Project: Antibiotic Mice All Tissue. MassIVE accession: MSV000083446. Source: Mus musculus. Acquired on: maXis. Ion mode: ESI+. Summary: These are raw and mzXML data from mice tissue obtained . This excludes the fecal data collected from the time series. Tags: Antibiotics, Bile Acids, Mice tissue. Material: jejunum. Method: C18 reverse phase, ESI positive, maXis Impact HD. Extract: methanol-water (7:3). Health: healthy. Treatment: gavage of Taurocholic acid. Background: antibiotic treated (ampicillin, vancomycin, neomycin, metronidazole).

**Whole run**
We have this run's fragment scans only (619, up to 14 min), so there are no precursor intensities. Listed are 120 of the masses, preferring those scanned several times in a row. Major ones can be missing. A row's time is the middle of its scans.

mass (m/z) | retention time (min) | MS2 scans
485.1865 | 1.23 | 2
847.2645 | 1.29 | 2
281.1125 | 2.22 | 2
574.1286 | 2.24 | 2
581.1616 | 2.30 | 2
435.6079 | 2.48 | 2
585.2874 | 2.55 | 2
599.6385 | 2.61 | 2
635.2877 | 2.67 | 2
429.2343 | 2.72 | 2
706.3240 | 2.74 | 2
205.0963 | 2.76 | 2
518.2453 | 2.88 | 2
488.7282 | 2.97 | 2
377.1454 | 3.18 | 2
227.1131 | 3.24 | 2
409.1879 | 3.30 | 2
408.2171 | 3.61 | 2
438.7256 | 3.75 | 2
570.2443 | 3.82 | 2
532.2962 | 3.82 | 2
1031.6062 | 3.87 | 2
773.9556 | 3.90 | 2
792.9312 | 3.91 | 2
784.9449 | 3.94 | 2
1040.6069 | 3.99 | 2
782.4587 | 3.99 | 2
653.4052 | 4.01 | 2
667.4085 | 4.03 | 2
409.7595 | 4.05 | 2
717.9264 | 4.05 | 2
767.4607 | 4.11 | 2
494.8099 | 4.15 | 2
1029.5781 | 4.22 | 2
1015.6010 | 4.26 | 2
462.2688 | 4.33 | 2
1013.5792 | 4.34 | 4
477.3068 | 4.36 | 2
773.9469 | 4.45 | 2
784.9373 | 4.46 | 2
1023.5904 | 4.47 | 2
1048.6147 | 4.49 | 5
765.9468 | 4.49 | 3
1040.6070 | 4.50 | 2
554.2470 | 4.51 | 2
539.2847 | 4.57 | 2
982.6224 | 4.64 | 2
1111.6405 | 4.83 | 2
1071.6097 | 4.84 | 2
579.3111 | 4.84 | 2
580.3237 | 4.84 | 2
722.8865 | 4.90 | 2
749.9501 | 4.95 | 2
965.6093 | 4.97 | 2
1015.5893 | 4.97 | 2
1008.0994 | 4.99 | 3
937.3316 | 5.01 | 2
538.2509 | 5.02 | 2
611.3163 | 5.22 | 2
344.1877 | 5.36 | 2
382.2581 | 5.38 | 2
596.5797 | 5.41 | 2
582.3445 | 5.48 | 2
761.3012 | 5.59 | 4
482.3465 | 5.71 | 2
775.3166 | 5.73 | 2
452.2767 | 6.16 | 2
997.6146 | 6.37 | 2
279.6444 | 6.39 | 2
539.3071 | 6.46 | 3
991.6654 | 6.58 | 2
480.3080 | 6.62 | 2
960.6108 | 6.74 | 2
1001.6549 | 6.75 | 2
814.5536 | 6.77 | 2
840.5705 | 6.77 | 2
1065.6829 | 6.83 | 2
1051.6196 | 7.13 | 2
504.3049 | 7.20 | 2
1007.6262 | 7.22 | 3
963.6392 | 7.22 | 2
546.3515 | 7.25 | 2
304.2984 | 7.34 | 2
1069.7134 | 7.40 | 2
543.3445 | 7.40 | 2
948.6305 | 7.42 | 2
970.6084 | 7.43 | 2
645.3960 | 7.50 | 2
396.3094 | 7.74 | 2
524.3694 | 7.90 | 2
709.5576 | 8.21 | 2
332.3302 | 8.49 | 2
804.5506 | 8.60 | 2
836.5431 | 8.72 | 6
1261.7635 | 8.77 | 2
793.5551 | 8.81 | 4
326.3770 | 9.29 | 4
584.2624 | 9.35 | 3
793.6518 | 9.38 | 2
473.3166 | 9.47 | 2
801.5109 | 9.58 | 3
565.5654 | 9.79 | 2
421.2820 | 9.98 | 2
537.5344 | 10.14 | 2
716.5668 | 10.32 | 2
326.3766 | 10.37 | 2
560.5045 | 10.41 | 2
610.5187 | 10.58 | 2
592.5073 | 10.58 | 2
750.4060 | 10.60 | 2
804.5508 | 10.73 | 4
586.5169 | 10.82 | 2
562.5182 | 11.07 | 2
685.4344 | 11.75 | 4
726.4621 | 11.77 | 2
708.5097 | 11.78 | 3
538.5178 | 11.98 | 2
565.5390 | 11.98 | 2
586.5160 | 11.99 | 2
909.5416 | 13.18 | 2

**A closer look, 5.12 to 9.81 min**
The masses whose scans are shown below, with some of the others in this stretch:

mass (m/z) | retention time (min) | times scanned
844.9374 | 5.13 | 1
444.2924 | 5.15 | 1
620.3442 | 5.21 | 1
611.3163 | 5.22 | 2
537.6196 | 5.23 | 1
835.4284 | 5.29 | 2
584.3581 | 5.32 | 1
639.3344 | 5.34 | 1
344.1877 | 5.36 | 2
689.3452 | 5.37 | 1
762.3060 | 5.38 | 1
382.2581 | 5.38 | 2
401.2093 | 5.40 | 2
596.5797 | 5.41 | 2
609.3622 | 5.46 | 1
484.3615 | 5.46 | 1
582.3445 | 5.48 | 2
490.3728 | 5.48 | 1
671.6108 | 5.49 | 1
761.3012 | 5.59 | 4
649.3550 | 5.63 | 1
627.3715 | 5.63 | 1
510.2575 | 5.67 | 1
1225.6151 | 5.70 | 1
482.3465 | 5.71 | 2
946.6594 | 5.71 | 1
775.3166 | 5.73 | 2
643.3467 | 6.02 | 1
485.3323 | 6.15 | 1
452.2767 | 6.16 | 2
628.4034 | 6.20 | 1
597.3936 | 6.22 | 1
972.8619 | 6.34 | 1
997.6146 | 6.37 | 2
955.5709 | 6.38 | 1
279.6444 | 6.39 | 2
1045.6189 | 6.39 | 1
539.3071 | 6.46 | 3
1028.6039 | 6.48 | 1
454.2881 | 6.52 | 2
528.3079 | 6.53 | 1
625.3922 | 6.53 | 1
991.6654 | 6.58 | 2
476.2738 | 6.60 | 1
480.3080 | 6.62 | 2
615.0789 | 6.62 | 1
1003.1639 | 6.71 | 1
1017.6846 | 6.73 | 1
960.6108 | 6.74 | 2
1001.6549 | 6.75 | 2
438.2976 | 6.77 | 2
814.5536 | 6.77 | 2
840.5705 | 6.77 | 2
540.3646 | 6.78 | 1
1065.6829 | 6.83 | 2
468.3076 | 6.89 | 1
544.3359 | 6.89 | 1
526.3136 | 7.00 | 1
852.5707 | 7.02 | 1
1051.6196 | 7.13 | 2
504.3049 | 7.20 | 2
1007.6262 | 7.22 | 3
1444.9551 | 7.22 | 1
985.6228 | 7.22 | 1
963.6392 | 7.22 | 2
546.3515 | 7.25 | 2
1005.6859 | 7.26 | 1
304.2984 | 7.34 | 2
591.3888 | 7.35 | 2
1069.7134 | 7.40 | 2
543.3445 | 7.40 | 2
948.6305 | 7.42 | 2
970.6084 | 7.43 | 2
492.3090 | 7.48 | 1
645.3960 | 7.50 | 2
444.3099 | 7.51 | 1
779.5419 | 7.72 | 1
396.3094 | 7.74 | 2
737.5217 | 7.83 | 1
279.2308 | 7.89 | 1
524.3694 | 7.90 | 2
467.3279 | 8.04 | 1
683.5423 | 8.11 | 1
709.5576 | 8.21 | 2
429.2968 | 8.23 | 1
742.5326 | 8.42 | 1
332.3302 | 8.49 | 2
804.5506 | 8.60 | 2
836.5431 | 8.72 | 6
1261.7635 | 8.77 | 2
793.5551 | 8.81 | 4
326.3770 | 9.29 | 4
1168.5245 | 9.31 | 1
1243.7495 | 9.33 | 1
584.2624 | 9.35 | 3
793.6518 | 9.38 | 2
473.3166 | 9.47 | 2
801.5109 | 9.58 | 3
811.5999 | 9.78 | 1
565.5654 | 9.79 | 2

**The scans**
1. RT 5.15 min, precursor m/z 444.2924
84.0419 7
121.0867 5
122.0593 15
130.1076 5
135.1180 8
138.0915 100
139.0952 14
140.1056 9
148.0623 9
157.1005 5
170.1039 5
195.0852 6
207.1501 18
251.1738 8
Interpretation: Tentatively 2-(17-carboxyheptadecanoylamino)pentanedioic acid, O=C(O)CCCCCCCCCCCCCCCCC(=O)NC(CCC(=O)O)C(=O)O or a related isomer (C23H41NO7, [M+H]+). A better scan would help confirm this. (p = 0.59).
Fragment ions: 157.1005 = C12H13+; 138.0915 = C8H12NO+; 122.0593 = C7H8NO+; 121.0867 = C5H13O3+

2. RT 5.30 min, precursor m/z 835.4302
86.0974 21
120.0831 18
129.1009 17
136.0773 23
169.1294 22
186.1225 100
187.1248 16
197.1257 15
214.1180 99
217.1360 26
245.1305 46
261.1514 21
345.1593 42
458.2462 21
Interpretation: No formula scored well. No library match.

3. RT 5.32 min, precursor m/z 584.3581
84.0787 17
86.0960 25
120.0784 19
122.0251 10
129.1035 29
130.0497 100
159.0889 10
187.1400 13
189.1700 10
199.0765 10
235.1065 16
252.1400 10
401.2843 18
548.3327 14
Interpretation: Low-mass fragments fit 130.0497 C5H8NO3+, 86.0960 C5H12N+. Possible markers: 86.0960 (leucine or isoleucine immonium). No formula scored well. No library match.

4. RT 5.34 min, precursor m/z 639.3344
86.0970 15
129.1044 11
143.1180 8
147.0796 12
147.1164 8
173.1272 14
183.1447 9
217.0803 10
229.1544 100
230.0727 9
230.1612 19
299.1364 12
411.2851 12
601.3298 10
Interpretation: Low-mass fragments fit 147.1164 C11H15+, 143.1180 C7H15N2O+, 86.0970 C5H12N+. No formula scored well. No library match.

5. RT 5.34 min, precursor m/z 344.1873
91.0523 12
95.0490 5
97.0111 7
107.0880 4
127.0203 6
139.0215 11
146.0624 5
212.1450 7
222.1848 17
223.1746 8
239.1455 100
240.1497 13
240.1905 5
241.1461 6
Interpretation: Tentative composition C17H30NO4S+. (p = 0.57).
Fragment ions: 239.1455 = C14H23OS+; 222.1848 = C14H24NO+; 139.0215 = C7H7OS+; 127.0203 = C6H7OS+; 97.0111 = C5H5S+; 95.0490 = C6H7O+

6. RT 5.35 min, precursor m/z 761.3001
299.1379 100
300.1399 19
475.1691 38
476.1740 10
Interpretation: Tentatively Bilirubin glucuronide, C=CC1=C(C)C(=Cc2[nH]c(Cc3[nH]c(C=C4NC(=O)C(C)=C4C=C)c(C)c3CCC(=O)O)c(CCC(=O)OC3OC(C(=O)O)C(O)C(O)C3O)c2C)NC1=O or a related isomer (C39H44N4O12, [M+H]+). (p = 0.53). Class: Tetrapyrroles and derivatives.
Ranked candidates for C39H44N4O12 [M+H]+: Bilirubin glucuronide, C=CC1=C(C)C(=Cc2[nH]c(Cc3[nH]c(C=C4NC(=O)C(C)=C4C=C)c(C)c3CCC(=O)O)c(CCC(=O)OC3OC(C(=O)O)C(O)C(O)C3O)c2C)NC1=O 0.23; mono(glucosyluronic acid)bilirubin, C=CC1=C(C)C(=Cc2[nH]c(Cc3[nH]c(C=C4NC(=O)C(C)=C4C=C)c(C)c3CCC(=O)OC3OC(C(=O)O)C(O)C(O)C3O)c(CCC(=O)O)c2C)NC1=O 0.21; C=CC1=C(C)C(=Cc2[nH]c(Cc3[nH]c(C=C4NC(=O)C(C)=C4C=C)c(C)c3CCC(=O)O)c(CCC(=O)OC3C(O)C(O)OC(C(=O)O)C3O)c2C)NC1=O 0.03; C=CC1=C(C)C(=Cc2[nH]c(Cc3[nH]c(C=C4NC(=O)C(C)=C4C=C)c(C)c3CCC(=O)O)c(CCC(=O)OC3C(O)OC(C(=O)O)C(O)C3O)c2C)NC1=O 0.03; something else 0.50
Fragment ions: 299.1379 = C17H19N2O3+

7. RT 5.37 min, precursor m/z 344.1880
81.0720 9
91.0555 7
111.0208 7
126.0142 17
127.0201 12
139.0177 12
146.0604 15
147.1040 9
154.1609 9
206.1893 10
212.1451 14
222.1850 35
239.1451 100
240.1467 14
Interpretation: Neutral losses: C5H8O4 to 212.1451. No formula scored well. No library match.

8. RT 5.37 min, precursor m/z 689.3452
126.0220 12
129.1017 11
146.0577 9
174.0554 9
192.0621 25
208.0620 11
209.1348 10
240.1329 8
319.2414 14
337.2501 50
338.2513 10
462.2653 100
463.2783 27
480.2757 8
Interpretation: Tentative composition C36H53N2O9S+. (p = 0.53).
Ranked candidates for C36H52N2O9S [M+H]+: CC(CCC(=O)NCCS(=O)(=O)O)C1CCC2C3C(O)CC4CC(OC(=O)CC5C(=O)Nc6ccccc65)CCC4(C)C3CC(O)C12C (in silico) 0.16; something else 0.84
Fragment ions: 209.1348 = C13H21S+; 208.0620 = C13H8N2O+•; 174.0554 = C10H8NO2+; 129.1017 = C6H13N2O+; 126.0220 = C2H8NO3S+

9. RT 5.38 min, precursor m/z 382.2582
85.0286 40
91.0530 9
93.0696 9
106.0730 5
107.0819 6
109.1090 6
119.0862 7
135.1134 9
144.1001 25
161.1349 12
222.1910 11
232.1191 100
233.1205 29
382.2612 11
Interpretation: Tentative composition C21H36NO5+. A better scan would help confirm this. (p = 0.86).
Fragment ions: 382.2612 = C21H36NO5+ (precursor); 232.1191 = C10H18NO5+; 119.0862 = C9H11+; 93.0696 = C7H9+; 85.0286 = C4H5O2+

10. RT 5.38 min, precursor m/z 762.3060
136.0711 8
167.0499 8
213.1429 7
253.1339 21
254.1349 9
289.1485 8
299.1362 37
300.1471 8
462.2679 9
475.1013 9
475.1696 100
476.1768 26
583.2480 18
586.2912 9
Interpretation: Tentatively Bilirubin glucuronide, C=CC1=C(C)C(=Cc2[nH]c(Cc3[nH]c(C=C4NC(=O)C(C)=C4C=C)c(C)c3CCC(=O)O)c(CCC(=O)OC3OC(C(=O)O)C(O)C(O)C3O)c2C)NC1=O or a related isomer (C39H44N4O12, [M+H]+). (p = 0.51) Class: Tetrapyrroles and derivatives. The selected precursor is its M+1 isotope peak.

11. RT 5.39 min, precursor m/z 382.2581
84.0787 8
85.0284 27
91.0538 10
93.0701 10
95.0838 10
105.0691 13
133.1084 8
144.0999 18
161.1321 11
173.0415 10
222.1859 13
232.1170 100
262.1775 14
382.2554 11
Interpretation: Tentative composition C21H36NO5+. (p = 0.88).
Fragment ions: 382.2554 = C21H36NO5+ (precursor); 232.1170 = C10H18NO5+; 222.1859 = C14H24NO+; 161.1321 = C12H17+; 105.0691 = C8H9+; 93.0701 = C7H9+; 91.0538 = C7H7+; 85.0284 = C4H5O2+

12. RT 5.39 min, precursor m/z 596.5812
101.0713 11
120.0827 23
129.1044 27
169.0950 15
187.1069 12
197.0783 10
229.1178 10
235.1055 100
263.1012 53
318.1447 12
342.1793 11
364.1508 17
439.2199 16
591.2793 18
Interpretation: Low-mass fragments fit 101.0713 C4H9N2O+. No formula scored well. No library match.

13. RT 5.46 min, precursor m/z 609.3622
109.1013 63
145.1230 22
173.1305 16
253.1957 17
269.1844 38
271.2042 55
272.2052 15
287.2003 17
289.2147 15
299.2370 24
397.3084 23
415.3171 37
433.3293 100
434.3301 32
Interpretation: Likely formula C33H52O10 ([M+H]+, ion C33H53O10+). (p = 0.77). Class: Steroids and steroid derivatives.
Fragment ions: 433.3293 = C27H45O4+; 397.3084 = C27H41O2+; 299.2370 = C21H31O+; 289.2147 = C19H29O2+; 287.2003 = C19H27O2+; 271.2042 = C19H27O+; 253.1957 = C19H25+; 145.1230 = C8H17O2+; 109.1013 = C8H13+

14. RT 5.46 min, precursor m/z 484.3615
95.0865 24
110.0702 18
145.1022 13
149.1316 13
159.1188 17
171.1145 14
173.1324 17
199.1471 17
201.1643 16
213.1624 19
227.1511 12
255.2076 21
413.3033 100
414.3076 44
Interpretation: Tentative composition C27H50NO6+. (p = 0.86). Class: Steroids and steroid derivatives.
Ranked candidates for C27H46O6 [M+NH4]+: CC(CC(O)CC(C)C1CCC2C3C(O)CC4CC(O)CCC4(C)C3CC(O)C12C)C(=O)O 0.10; CC(CCC(O)C(C)C(=O)O)C1CCC2C3C(O)CC4CC(O)CCC4(C)C3CC(O)C12C 0.08; CC(CCCC(C)C1CCC2C3C(O)C(O)C4CC(O)CCC4(C)C3CC(O)C12C)C(=O)O 0.07; COCCOC(=O)CCC(C)C1CCC2C3C(O)CC4CC(O)CCC4(C)C3CC(O)C12C 0.05; CC(CCCC(C)C1C(O)CC2C3C(O)CC4CC(O)CCC4(C)C3CC(O)C21C)C(=O)O 0.04; something else 0.66
Fragment ions: 413.3033 = C27H41O3+; 201.1643 = C15H21+; 199.1471 = C15H19+; 173.1324 = C13H17+; 149.1316 = C11H17+; 145.1022 = C11H13+; 95.0865 = C7H11+

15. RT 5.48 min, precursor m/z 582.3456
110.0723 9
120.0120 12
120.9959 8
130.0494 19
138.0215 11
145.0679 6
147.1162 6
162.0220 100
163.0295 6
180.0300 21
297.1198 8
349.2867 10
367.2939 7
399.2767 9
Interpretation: Low-mass fragments fit 147.1162 C11H15+, 130.0494 C5H8NO3+. No formula scored well. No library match.

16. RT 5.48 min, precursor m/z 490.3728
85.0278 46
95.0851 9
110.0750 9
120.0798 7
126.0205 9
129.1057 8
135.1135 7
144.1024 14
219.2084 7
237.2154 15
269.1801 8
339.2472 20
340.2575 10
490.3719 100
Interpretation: Tentative composition C26H52NO7+.

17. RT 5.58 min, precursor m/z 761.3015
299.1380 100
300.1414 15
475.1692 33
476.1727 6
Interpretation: Tentatively Bilirubin glucuronide, C=CC1=C(C)C(=Cc2[nH]c(Cc3[nH]c(C=C4NC(=O)C(C)=C4C=C)c(C)c3CCC(=O)O)c(CCC(=O)OC3OC(C(=O)O)C(O)C(O)C3O)c2C)NC1=O or a related isomer (C39H44N4O12, [M+H]+). (p = 0.53). Class: Tetrapyrroles and derivatives.
Ranked candidates for C39H44N4O12 [M+H]+: Bilirubin glucuronide, C=CC1=C(C)C(=Cc2[nH]c(Cc3[nH]c(C=C4NC(=O)C(C)=C4C=C)c(C)c3CCC(=O)O)c(CCC(=O)OC3OC(C(=O)O)C(O)C(O)C3O)c2C)NC1=O 0.23; mono(glucosyluronic acid)bilirubin, C=CC1=C(C)C(=Cc2[nH]c(Cc3[nH]c(C=C4NC(=O)C(C)=C4C=C)c(C)c3CCC(=O)OC3OC(C(=O)O)C(O)C(O)C3O)c(CCC(=O)O)c2C)NC1=O 0.21; C=CC1=C(C)C(=Cc2[nH]c(Cc3[nH]c(C=C4NC(=O)C(C)=C4C=C)c(C)c3CCC(=O)O)c(CCC(=O)OC3C(O)C(O)OC(C(=O)O)C3O)c2C)NC1=O 0.03; C=CC1=C(C)C(=Cc2[nH]c(Cc3[nH]c(C=C4NC(=O)C(C)=C4C=C)c(C)c3CCC(=O)O)c(CCC(=O)OC3C(O)OC(C(=O)O)C(O)C3O)c2C)NC1=O 0.03; something else 0.50
Fragment ions: 299.1380 = C17H19N2O3+

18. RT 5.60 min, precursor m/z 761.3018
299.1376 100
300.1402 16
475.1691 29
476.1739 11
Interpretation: Tentatively Bilirubin glucuronide, C=CC1=C(C)C(=Cc2[nH]c(Cc3[nH]c(C=C4NC(=O)C(C)=C4C=C)c(C)c3CCC(=O)O)c(CCC(=O)OC3OC(C(=O)O)C(O)C(O)C3O)c2C)NC1=O or a related isomer (C39H44N4O12, [M+H]+). (p = 0.52). Class: Tetrapyrroles and derivatives.
Ranked candidates for C39H44N4O12 [M+H]+: Bilirubin glucuronide, C=CC1=C(C)C(=Cc2[nH]c(Cc3[nH]c(C=C4NC(=O)C(C)=C4C=C)c(C)c3CCC(=O)O)c(CCC(=O)OC3OC(C(=O)O)C(O)C(O)C3O)c2C)NC1=O 0.23; mono(glucosyluronic acid)bilirubin, C=CC1=C(C)C(=Cc2[nH]c(Cc3[nH]c(C=C4NC(=O)C(C)=C4C=C)c(C)c3CCC(=O)OC3OC(C(=O)O)C(O)C(O)C3O)c(CCC(=O)O)c2C)NC1=O 0.21; C=CC1=C(C)C(=Cc2[nH]c(Cc3[nH]c(C=C4NC(=O)C(C)=C4C=C)c(C)c3CCC(=O)O)c(CCC(=O)OC3C(O)C(O)OC(C(=O)O)C3O)c2C)NC1=O 0.03; C=CC1=C(C)C(=Cc2[nH]c(Cc3[nH]c(C=C4NC(=O)C(C)=C4C=C)c(C)c3CCC(=O)O)c(CCC(=O)OC3C(O)OC(C(=O)O)C(O)C3O)c2C)NC1=O 0.03; something else 0.50
Fragment ions: 299.1376 = C17H19N2O3+

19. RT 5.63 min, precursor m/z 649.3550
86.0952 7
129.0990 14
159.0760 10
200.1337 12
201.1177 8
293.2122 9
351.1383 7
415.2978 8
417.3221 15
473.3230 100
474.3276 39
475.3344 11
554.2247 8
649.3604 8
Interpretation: Composition C33H54NaO11+; not identified further. (p = 0.90).
Fragment ions: 649.3604 = C33H54NaO11+ (precursor); 473.3230 = C27H46NaO5+; 417.3221 = C23H45O6+; 415.2978 = C30H39O+; 351.1383 = C25H19O2+; 293.2122 = C18H29O3+

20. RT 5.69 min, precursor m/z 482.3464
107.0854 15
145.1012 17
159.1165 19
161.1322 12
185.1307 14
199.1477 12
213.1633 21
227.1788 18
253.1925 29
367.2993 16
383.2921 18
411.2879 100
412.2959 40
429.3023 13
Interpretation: Composition C27H48NO6+; not identified further. (p = 1.00). Class: Steroids and steroid derivatives.
Fragment ions: 429.3023 = C27H41O4+ loss of 2 H2O + NH3; 412.2959 = C27H40O3+•; 411.2879 = C27H39O3+; 367.2993 = C26H39O+; 227.1788 = C17H23+; 213.1633 = C16H21+; 199.1477 = C15H19+; 161.1322 = C12H17+; 159.1165 = C12H15+; 145.1012 = C11H13+; 107.0854 = C8H11+

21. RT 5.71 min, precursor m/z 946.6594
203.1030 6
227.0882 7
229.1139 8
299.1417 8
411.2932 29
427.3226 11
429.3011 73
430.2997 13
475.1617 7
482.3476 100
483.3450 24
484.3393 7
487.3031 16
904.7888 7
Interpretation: Likely formula C27H44O6 ([2M+NH4]+, ion C54H92NO12+). (p = 0.92). Class: Steroids and steroid derivatives. Another ion of the same compound would help confirm this.
Fragment ions: 487.3031 = C29H43O6+; 483.3450 = C31H47O4+; 482.3476 = C27H48NO6+; 475.1617 = C24H27O10+; 429.3011 = C27H41O4+; 427.3226 = C28H43O3+; 411.2932 = C20H43O8+; 299.1417 = C22H19O+

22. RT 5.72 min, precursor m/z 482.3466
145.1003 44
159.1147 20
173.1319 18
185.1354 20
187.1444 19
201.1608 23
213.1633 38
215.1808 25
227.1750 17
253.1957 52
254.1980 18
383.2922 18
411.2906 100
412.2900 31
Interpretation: Comes out with scan 21, and together they fit one molecule, C27H44O6, as [2M+NH4]+ there and [M+NH4]+ here. That would make the ion C27H48NO6+.

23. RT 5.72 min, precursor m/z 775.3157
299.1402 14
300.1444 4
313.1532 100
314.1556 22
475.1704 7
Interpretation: Likely formula C40H46N4O12 ([M+H]+, ion C40H47N4O12+). (p = 0.94). Class: Tetrapyrroles and derivatives.
Fragment ions: 475.1704 = C23H27N2O9+; 313.1532 = C18H21N2O3+; 299.1402 = C17H19N2O3+

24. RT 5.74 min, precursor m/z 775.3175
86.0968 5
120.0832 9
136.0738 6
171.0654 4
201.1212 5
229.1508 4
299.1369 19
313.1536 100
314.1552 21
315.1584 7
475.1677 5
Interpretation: Likely formula C40H46N4O12 ([M+H]+, ion C40H47N4O12+). (p = 0.88). Class: Tetrapyrroles and derivatives.
Fragment ions: 313.1536 = C18H21N2O3+; 299.1369 = C14H21NO6+•; 171.0654 = C8H11O4+; 86.0968 = C5H12N+

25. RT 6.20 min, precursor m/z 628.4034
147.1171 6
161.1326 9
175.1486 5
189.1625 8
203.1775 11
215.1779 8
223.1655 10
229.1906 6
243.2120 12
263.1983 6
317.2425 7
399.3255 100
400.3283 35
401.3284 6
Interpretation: Composition C33H58NO10+; not identified further. Another ion of the same compound would help confirm this. (p = 0.92).
Fragment ions: 399.3255 = C27H43O2+; 243.2120 = C18H27+; 175.1486 = C13H19+; 161.1326 = C12H17+; 147.1171 = C11H15+

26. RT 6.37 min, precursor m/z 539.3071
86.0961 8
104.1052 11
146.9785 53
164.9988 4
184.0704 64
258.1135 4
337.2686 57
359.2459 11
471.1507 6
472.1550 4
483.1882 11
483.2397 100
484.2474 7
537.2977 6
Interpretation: Neutral losses: C6H12O6 to 359.2459. Low-mass fragments fit 86.0961 C5H12N+. No formula scored well. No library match.

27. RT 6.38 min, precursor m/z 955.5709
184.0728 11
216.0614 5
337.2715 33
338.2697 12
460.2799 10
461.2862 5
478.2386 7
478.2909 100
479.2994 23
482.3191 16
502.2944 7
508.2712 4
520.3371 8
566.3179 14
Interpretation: Tentative composition C46H89N2O14P2+. (p = 0.77). Class: Glycerophospholipids.
Fragment ions: 338.2697 = C20H36NO3+; 337.2715 = C16H37N2O5+; 184.0728 = C5H15NO4P+

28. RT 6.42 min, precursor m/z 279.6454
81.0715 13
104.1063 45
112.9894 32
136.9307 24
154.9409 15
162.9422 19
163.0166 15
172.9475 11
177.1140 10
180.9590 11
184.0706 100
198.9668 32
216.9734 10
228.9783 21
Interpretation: No formula scored well. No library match.

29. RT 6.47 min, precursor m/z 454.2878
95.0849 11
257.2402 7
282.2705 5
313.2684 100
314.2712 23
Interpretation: Neutral losses: C2H8NO4P to 313.2684. Low-mass fragments fit 95.0849 C7H11+. No formula scored well. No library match.

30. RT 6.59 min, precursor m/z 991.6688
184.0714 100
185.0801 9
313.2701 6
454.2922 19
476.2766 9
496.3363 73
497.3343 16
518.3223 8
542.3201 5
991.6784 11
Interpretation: Composition C48H101N2O14P2+; not identified further. (p = 0.98). Class: Glycerophospholipids.
Fragment ions: 991.6784 = C48H101N2O14P2+ (precursor); 476.2766 = C23H43NO7P+; 454.2922 = C21H45NO7P+; 185.0801 = C9H13O4+

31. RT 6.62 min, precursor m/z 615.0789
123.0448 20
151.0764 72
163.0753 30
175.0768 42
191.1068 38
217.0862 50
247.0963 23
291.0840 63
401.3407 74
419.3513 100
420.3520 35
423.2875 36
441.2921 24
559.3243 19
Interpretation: Low-mass fragments fit 123.0448 C7H7O2+. No formula scored well. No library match.

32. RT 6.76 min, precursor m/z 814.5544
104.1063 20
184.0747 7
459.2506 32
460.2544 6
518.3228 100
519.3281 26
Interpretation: Tentative composition C44H81NO10P+. A better scan would help confirm this. (p = 0.67).
Fragment ions: 518.3228 = C26H49NO7P+; 459.2506 = C23H40O7P+; 184.0747 = C12H10NO+; 104.1063 = C5H14NO+

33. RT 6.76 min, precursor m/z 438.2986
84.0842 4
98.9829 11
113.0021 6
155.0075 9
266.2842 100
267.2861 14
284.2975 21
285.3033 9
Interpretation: Tentatively the lipid LPE O-16:1 (C21H44NO6P, [M+H]+). A better scan would help confirm this. (p = 0.65).
Fragment ions: 266.2842 = C18H36N+

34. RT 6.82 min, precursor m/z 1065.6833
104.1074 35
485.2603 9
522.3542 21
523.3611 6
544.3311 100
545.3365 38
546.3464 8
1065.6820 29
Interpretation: Composition C52H104N2NaO14P2+; not identified further. Much of the strong signal is not assigned to this ion.

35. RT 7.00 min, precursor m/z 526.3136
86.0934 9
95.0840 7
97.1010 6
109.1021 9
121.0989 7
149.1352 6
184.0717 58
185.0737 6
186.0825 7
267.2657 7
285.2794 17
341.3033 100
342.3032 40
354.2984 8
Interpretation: Composition C24H49NO9P+; not identified further. (p = 1.00). Class: Glycerophospholipids.
Fragment ions: 354.2984 = C21H40NO3+; 341.3033 = C21H41O3+; 285.2794 = C18H37O2+; 109.1021 = C8H13+; 97.1010 = C7H13+

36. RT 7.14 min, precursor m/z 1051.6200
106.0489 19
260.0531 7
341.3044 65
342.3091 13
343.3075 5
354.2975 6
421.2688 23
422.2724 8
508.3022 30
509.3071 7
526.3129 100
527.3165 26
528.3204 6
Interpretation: Composition C48H97N2O18P2+; not identified further. Much of the strong signal is not assigned to this ion.

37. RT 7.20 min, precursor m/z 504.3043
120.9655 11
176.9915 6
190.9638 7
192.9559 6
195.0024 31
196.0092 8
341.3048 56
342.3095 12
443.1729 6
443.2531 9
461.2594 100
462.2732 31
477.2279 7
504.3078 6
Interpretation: Tentatively the lipid LPE 18:0 (C23H48NO7P, [M+Na]+).

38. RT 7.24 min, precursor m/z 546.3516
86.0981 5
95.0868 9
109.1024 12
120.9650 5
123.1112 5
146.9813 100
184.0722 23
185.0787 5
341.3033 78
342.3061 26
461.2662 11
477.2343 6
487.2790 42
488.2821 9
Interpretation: Likely the lipid LPC 18:0 (C26H54NO7P, [M+Na]+). (p = 0.75).
Fragment ions: 487.2790 = C23H45NaO7P+ loss of C3H9N; 341.3033 = C21H41O3+; 185.0787 = C7H14NaO4+; 146.9813 = C2H5NaO4P+

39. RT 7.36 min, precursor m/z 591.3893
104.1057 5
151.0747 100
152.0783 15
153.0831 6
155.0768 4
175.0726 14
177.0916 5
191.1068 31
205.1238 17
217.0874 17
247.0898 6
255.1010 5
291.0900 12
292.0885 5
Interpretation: Tentative composition C34H55O8+. A better scan would help confirm this. (p = 0.69).
Fragment ions: 255.1010 = C16H15O3+; 191.1068 = C12H15O2+; 177.0916 = C11H13O2+; 151.0747 = C9H11O2+

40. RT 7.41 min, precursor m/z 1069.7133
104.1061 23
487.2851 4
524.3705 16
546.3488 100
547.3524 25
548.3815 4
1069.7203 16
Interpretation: Composition C52H108N2NaO14P2+; not identified further. Much of the strong signal is not assigned to this ion.

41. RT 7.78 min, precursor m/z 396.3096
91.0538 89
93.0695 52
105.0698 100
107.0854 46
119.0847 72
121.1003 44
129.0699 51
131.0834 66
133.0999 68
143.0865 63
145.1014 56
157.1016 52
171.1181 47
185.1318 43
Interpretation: Tentatively the lipid MG 20:4 (C23H38O4, [M+NH4]+). (p = 0.57).
Fragment ions: 185.1318 = C14H17+; 157.1016 = C12H13+; 145.1014 = C11H13+; 143.0865 = C11H11+; 129.0699 = C10H9+; 121.1003 = C9H13+; 119.0847 = C9H11+; 107.0854 = C8H11+; 105.0698 = C8H9+; 93.0695 = C7H9+; 91.0538 = C7H7+

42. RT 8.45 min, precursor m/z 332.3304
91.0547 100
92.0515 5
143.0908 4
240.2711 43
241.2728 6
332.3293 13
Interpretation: Likely Benzyl-dimethyl-tetradecylammonium, CCCCCCCCCCCCCC[N+](C)(C)Cc1ccccc1 or a close isomer (C23H42N, [M]+). (p = 0.90). Class: Benzene and substituted derivatives. A better scan would help confirm this.
Fragment ions: 332.3293 = C23H42N+ (precursor); 91.0547 = C7H7+

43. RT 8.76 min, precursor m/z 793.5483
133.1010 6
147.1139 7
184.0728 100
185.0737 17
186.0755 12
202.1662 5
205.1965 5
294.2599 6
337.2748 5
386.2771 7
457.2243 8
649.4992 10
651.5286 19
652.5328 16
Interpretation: Neutral losses: C2H8NO4P to 652.5328. Low-mass fragments fit 133.1010 C10H13+. No formula scored well. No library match.

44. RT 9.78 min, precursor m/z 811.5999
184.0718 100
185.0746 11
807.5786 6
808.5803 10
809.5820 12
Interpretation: Tentative composition C46H85NO8P+. The selected precursor is its M+1 isotope peak.

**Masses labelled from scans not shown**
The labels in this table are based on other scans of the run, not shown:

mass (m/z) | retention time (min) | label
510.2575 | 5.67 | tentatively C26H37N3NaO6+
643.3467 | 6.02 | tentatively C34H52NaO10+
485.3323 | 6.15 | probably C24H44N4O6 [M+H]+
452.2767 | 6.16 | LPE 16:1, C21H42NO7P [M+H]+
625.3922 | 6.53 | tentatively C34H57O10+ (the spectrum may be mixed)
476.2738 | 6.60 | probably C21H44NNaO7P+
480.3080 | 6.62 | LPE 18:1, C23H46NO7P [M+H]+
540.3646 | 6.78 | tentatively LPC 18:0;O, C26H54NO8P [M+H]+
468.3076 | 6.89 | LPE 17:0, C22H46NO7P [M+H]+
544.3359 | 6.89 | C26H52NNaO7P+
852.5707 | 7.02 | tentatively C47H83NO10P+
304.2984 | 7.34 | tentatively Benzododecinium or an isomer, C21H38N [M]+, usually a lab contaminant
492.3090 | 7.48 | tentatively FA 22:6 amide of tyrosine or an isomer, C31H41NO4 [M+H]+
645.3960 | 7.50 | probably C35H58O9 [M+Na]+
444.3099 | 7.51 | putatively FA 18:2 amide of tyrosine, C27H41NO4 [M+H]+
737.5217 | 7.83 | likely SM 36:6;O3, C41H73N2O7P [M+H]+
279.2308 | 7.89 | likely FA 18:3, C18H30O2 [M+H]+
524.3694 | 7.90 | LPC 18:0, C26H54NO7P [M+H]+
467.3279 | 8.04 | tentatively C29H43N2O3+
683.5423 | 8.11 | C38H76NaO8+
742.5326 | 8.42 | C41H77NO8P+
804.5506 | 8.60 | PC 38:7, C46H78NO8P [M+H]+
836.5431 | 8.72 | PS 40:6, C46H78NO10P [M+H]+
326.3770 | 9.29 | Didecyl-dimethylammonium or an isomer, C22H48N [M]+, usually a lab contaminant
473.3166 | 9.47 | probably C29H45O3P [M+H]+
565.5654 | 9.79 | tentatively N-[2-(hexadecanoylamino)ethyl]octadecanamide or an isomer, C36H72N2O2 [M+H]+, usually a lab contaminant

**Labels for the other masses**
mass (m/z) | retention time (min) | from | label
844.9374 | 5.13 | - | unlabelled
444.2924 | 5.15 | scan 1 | tentatively 2-(17-carboxyheptadecanoylamino)pentanedioic acid or an isomer, C23H41NO7 [M+H]+
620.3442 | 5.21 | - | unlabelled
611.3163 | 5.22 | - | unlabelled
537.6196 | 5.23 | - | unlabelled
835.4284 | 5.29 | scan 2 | unlabelled
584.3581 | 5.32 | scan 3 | unlabelled
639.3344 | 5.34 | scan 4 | unlabelled
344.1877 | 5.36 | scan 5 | tentatively C17H30NO4S+
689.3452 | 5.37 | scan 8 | tentatively C36H53N2O9S+
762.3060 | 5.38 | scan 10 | perhaps an isotope peak of C39H45N4O12+
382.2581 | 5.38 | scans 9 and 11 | tentatively C21H36NO5+
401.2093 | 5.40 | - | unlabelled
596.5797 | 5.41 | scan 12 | unlabelled
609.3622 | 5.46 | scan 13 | probably C33H52O10 [M+H]+
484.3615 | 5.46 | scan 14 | tentatively C27H50NO6+
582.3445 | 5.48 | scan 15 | unlabelled
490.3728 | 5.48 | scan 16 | tentatively C26H52NO7+
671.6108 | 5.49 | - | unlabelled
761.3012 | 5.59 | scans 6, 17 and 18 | tentatively Bilirubin glucuronide or an isomer, C39H44N4O12 [M+H]+
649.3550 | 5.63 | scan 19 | C33H54NaO11+
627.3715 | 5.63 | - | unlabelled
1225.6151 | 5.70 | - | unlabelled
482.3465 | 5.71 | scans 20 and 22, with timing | probably [M+NH4]+ of the molecule that gives 946.6594 (C27H44O6)
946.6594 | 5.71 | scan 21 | probably C27H44O6 [2M+NH4]+
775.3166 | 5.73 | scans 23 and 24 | probably C40H46N4O12 [M+H]+
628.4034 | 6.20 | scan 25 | probably C33H58NO10+
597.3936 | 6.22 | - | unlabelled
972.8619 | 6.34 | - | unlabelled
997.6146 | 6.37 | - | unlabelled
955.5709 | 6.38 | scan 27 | tentatively C46H89N2O14P2+
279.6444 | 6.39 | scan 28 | unlabelled
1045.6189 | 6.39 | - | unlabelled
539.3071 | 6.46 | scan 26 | unlabelled
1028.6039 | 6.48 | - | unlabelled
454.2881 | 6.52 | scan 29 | unlabelled
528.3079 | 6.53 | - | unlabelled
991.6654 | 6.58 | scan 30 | C48H101N2O14P2+
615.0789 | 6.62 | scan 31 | unlabelled
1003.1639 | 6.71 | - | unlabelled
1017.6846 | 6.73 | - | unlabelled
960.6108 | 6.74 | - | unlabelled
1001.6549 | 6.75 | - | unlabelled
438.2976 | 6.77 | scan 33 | tentatively LPE O-16:1, C21H44NO6P [M+H]+
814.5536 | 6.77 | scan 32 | tentatively C44H81NO10P+
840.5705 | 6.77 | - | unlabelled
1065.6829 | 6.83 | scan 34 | probably C52H104N2NaO14P2+ (the spectrum may be mixed)
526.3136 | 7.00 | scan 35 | C24H49NO9P+
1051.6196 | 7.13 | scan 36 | probably C48H97N2O18P2+ (the spectrum may be mixed)
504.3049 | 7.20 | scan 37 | tentatively LPE 18:0, C23H48NO7P [M+Na]+
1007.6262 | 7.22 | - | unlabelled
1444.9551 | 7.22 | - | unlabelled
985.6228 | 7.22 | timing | probably [2M+Na]+ of the molecule that gives 504.3049 (tentatively LPE 18:0)
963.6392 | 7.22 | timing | probably [2M+H]+ of the molecule that gives 504.3049 (tentatively LPE 18:0)
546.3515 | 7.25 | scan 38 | likely LPC 18:0, C26H54NO7P [M+Na]+
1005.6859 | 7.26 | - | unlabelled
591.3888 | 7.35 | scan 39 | tentatively C34H55O8+
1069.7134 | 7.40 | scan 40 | probably C52H108N2NaO14P2+ (the spectrum may be mixed)
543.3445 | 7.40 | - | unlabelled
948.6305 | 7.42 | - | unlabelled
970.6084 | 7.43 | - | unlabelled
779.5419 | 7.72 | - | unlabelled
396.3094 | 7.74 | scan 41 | tentatively MG 20:4, C23H38O4 [M+NH4]+
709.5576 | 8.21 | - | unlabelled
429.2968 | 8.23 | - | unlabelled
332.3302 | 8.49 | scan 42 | likely Benzyl-dimethyl-tetradecylammonium or an isomer, C23H42N [M]+, usually a lab contaminant
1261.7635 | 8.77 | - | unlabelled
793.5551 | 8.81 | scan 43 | unlabelled
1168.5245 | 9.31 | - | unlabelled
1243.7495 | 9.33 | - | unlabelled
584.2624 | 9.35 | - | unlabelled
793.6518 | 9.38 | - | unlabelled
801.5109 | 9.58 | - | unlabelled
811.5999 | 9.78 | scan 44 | perhaps an isotope peak of C46H85NO8P+

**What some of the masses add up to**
- At 5.71 min, 2 masses probably come from one molecule, C27H44O6: 946.6594 [2M+NH4]+ and 482.3465 [M+NH4]+.
- At 7.20 min, 3 masses probably come from one molecule, tentatively LPE 18:0 (C23H48NO7P): 504.3049 [M+Na]+, 963.6392 [2M+H]+ and 985.6228 [2M+Na]+.